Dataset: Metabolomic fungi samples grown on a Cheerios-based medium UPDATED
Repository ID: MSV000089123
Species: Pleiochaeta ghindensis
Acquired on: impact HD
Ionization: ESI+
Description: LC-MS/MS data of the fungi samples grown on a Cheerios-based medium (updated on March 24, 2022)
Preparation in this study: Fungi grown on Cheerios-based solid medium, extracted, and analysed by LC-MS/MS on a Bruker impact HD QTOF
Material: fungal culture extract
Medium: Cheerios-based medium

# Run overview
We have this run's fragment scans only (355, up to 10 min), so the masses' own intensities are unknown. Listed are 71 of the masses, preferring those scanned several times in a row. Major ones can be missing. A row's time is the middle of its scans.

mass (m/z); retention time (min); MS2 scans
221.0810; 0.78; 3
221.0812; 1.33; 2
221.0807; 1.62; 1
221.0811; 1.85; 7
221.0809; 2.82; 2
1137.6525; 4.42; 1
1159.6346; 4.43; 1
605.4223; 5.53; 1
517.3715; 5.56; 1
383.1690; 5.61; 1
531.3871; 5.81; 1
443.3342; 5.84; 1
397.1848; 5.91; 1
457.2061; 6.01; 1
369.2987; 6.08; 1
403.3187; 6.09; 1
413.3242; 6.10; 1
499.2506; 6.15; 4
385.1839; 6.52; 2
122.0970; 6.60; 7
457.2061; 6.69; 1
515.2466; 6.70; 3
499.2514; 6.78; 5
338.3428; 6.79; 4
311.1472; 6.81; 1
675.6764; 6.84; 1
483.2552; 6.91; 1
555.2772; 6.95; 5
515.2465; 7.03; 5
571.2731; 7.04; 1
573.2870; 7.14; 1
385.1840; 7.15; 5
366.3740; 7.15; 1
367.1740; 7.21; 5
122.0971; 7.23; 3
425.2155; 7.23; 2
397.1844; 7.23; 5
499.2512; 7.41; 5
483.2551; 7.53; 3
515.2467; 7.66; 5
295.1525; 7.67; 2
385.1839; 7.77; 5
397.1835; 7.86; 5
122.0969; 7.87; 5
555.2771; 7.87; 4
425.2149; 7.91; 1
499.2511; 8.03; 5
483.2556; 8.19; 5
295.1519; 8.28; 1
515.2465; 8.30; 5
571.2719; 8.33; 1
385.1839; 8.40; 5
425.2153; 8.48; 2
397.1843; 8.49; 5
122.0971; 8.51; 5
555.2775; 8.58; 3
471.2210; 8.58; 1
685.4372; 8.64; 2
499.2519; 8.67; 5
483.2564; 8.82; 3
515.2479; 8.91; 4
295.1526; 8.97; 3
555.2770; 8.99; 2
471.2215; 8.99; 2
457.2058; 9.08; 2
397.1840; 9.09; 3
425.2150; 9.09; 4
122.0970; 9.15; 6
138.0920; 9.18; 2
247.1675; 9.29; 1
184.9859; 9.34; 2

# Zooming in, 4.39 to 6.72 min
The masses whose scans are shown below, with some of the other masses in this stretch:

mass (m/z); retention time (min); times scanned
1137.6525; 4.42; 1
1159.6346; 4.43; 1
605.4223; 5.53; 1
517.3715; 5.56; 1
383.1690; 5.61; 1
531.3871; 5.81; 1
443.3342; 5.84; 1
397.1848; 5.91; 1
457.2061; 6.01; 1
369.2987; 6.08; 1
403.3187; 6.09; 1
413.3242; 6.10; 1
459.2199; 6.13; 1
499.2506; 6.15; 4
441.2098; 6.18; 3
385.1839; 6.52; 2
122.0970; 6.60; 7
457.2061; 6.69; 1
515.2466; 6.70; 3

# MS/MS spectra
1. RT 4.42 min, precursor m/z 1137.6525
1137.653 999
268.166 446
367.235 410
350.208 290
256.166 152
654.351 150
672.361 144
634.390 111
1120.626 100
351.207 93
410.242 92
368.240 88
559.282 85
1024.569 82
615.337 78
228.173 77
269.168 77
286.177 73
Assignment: Tentatively CCC(C)C1NC(=O)C(CCC(N)=O)N(C)C(=O)C(C(C)C)N(C)C(=O)CNC(=O)C2CCCN2C(=O)C(Cc2ccccc2)NC(=O)C(C(C)CC)OC(=O)C(CCC(=O)O)N(C)C(=O)C(C(C)C)NC(=O)C2CCCCN2C1=O or a related isomer (C57H88N10O14, [M+H]+). Estimated probability 0.54.
Peak formulas, by exact mass:
  1137.653 C57H89N10O14+ precursor
  1120.626 C57H86N9O14+ loss of NH3
  268.166 C13H22N3O3+
  256.166 C12H22N3O3+
  228.173 C16H22N+

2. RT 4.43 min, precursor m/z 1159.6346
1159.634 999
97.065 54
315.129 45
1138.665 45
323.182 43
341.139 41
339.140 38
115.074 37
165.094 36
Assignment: Appears at about the same time as scan 1, and the two masses fit one molecule, C57H88N10O14, as [M+H]+ there and [M+Na]+ here. Tentatively CCC(C)C1NC(=O)C(CCC(N)=O)N(C)C(=O)C(C(C)C)N(C)C(=O)CNC(=O)C2CCCN2C(=O)C(Cc2ccccc2)NC(=O)C(C(C)CC)OC(=O)C(CCC(=O)O)N(C)C(=O)C(C(C)C)NC(=O)C2CCCCN2C1=O or a related isomer (C57H88N10O14, [M+Na]+). Another ion of the same compound would help confirm this. Estimated probability 0.56.
Peak formulas, by exact mass:
  1159.634 C57H88N10NaO14+ precursor
  97.065 C6H9O+

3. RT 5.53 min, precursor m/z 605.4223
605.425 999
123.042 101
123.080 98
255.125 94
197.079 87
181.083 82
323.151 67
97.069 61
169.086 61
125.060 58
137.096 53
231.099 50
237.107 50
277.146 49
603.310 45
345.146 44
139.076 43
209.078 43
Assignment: Tentatively Polidocanol, CCCCCCCCCCCCOCCOCCOCCOCCOCCOCCOCCOCCOCCO or a related isomer (C30H62O10, [M+Na]+). Another ion of the same compound would help confirm this. Estimated probability 0.52.
Peak formulas, by exact mass:
  605.425 C30H62NaO10+ precursor
  169.086 C9H13O3+
  139.076 C8H11O2+
  137.096 C9H13O+
  125.060 C7H9O2+
  123.080 C8H11O+

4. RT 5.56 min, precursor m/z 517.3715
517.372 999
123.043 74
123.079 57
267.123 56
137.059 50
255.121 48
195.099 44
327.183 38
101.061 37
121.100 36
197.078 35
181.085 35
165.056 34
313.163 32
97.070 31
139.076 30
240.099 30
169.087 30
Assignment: Fragments with one fitting formula: 121.100 C9H13+.

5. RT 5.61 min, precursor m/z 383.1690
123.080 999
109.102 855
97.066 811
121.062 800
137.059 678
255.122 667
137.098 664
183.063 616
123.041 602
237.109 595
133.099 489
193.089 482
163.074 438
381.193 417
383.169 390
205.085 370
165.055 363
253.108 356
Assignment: Tentative composition C17H28NaO8+. This scan alone may not settle the call. Estimated probability 0.61.
Peak formulas, by exact mass:
  383.169 C17H28NaO8+ precursor
  253.108 C13H17O5+
  205.085 C12H13O3+
  163.074 C10H11O2+
  123.080 C8H11O+
  97.066 C6H9O+

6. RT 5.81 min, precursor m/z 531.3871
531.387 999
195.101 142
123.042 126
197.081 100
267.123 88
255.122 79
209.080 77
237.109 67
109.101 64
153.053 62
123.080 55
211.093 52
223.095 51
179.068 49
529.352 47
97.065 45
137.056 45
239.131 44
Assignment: Fragments with one fitting formula: 109.101 C8H13+, 97.065 C6H9O+.

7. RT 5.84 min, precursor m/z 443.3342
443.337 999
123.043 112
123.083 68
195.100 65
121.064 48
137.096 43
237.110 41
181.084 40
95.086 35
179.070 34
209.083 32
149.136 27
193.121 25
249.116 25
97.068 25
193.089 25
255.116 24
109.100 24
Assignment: Fragments with one fitting formula: 95.086 C7H11+.

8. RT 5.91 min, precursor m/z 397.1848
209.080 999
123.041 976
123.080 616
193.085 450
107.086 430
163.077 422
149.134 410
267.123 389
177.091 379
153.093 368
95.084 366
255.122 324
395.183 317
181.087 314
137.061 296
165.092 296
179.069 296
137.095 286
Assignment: Fragments with one fitting formula: 165.092 C10H13O2+, 107.086 C8H11+.

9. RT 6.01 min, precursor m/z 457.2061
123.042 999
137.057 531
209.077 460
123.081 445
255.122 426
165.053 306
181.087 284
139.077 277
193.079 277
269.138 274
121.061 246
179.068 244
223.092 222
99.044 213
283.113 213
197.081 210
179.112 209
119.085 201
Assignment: Fragments with one fitting formula: 123.081 C8H11O+, 119.085 C9H11+, 99.044 C5H7O2+.

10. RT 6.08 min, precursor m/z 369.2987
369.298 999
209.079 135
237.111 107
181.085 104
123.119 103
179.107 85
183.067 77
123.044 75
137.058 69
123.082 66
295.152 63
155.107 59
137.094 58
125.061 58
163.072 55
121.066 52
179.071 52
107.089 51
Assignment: Fragments with one fitting formula: 155.107 C9H15O2+.

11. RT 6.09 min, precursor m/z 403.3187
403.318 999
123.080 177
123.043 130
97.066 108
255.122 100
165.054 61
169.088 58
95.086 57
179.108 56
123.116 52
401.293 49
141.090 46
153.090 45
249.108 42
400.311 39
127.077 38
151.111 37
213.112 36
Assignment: Fragments with one fitting formula: 95.086 C7H11+.

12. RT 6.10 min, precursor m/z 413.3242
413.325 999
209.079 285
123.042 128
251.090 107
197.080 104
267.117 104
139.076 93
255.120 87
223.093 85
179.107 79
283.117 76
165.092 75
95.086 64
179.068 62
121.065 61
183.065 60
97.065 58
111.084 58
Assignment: Fragments with one fitting formula: 95.086 C7H11+.

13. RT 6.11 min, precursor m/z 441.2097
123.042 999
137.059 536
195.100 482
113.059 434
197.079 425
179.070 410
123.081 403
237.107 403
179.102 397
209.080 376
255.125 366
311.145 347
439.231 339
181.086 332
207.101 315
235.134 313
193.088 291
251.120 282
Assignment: Ion C20H34NaO9+, likely [M+Na]+ of C20H34O9; structure open. This scan alone may not settle the call. Estimated probability 0.73.
Peak formulas, by exact mass:
  311.145 C14H24NaO6+
  207.101 C12H15O3+
  123.081 C8H11O+
  113.059 C6H9O2+

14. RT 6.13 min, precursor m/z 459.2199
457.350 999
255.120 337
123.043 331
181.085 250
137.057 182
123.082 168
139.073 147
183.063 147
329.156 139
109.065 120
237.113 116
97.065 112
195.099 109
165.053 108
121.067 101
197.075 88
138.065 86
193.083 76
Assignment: Fragments with one fitting formula: 97.065 C6H9O+.

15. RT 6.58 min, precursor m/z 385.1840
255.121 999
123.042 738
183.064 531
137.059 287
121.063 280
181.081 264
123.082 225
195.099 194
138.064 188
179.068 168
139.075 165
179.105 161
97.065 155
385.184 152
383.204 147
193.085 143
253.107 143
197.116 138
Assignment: Fragments with one fitting formula: 97.065 C6H9O+.

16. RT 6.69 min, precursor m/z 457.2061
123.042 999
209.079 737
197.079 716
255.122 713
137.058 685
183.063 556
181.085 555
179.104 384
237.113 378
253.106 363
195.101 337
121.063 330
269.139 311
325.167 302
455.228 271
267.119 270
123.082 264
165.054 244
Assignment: Ion C20H34NaO10+, likely [M+Na]+ of C20H34O10; structure open. This scan alone may not settle the call. Estimated probability 0.71.
Peak formulas, by exact mass:
  269.139 C14H21O5+
  179.104 C9H16NaO2+

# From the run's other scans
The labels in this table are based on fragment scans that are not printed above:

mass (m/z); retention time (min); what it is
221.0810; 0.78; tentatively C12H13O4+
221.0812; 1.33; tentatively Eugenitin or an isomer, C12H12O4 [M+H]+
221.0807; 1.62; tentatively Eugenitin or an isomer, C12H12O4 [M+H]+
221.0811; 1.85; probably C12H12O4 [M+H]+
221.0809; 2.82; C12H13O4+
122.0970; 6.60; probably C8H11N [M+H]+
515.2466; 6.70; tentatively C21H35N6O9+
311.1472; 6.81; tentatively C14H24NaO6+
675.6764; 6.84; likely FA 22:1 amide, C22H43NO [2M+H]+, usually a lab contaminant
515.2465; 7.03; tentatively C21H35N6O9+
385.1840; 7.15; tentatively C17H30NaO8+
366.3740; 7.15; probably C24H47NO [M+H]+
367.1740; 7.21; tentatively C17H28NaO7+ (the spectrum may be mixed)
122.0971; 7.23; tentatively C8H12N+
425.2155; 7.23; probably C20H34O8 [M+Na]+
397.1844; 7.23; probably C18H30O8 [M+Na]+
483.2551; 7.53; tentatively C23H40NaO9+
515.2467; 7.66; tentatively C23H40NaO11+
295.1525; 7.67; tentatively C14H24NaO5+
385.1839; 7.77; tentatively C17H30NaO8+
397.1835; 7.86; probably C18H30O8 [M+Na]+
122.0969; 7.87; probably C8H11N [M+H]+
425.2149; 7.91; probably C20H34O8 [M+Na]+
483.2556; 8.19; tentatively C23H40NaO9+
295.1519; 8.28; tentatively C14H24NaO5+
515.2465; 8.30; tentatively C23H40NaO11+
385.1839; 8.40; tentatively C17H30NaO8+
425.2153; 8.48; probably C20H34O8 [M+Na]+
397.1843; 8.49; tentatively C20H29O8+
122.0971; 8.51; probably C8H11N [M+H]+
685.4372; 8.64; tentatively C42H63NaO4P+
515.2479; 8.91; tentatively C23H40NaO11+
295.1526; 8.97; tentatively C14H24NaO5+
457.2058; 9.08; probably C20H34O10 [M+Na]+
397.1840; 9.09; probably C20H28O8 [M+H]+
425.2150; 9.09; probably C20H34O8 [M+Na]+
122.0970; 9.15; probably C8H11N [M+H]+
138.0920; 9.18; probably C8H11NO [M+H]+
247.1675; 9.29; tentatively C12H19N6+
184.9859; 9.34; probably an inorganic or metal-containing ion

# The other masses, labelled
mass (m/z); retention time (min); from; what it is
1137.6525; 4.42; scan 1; tentatively CCC(C)C1NC(=O)C(CCC(N)=O)N(C)C(=O)C(C(C)C)N(C)C(=O)CNC(=O)C2CCCN2C(=O)C(Cc2ccccc2)NC(=O)C(C(C)CC)OC(=O)C(CCC(=O)O)N(C)C(=O)C(C(C)C)NC(=O)C2CCCCN2C1=O or an isomer, C57H88N10O14 [M+H]+
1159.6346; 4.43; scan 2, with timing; probably [M+Na]+ of the molecule that gives 1137.6525 (C57H88N10O14)
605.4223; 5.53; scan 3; tentatively Polidocanol or an isomer, C30H62O10 [M+Na]+, usually a lab contaminant
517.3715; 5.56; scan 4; unassigned
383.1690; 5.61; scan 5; tentatively C17H28NaO8+
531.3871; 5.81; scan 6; unassigned
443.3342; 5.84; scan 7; unassigned
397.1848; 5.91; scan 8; unassigned
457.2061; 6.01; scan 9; unassigned
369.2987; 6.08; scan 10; unassigned
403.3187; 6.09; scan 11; unassigned
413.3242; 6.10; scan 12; unassigned
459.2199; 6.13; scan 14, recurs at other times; unassigned (perhaps background, or a peak's tail)
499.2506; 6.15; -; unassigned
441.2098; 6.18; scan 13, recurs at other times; probably C20H34O9 [M+Na]+ (perhaps background, or a peak's tail)
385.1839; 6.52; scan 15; unassigned
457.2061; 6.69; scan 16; probably C20H34O10 [M+Na]+
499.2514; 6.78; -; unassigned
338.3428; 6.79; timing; probably [M+H]+ of the molecule that gives 675.6764 (likely FA 22:1 amide), usually a lab contaminant
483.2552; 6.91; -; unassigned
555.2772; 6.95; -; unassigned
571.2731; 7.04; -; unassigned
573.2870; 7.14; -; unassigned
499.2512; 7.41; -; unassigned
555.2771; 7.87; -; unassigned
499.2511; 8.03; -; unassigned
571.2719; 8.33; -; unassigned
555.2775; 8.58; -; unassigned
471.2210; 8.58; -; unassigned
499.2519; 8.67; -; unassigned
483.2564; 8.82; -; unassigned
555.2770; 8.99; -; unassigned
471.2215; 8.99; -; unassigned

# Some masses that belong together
- At 4.42 min, 2 masses probably come from one molecule, tentatively CCC(C)C1NC(=O)C(CCC(N)=O)N(C)C(=O)C(C(C)C)N(C)C(=O)CNC(=O)C2CCCN2C(=O)C(Cc2ccccc2)NC(=O)C(C(C)CC)OC(=O)C(CCC(=O)O)N(C)C(=O)C(C(C)C)NC(=O)C2CCCCN2C1=O or an isomer (C57H88N10O14): 1137.6525 [M+H]+ and 1159.6346 [M+Na]+.
- At 6.84 min, 2 masses probably come from one molecule, likely FA 22:1 amide (C22H43NO), usually a lab contaminant: 675.6764 [2M+H]+ and 338.3428 [M+H]+.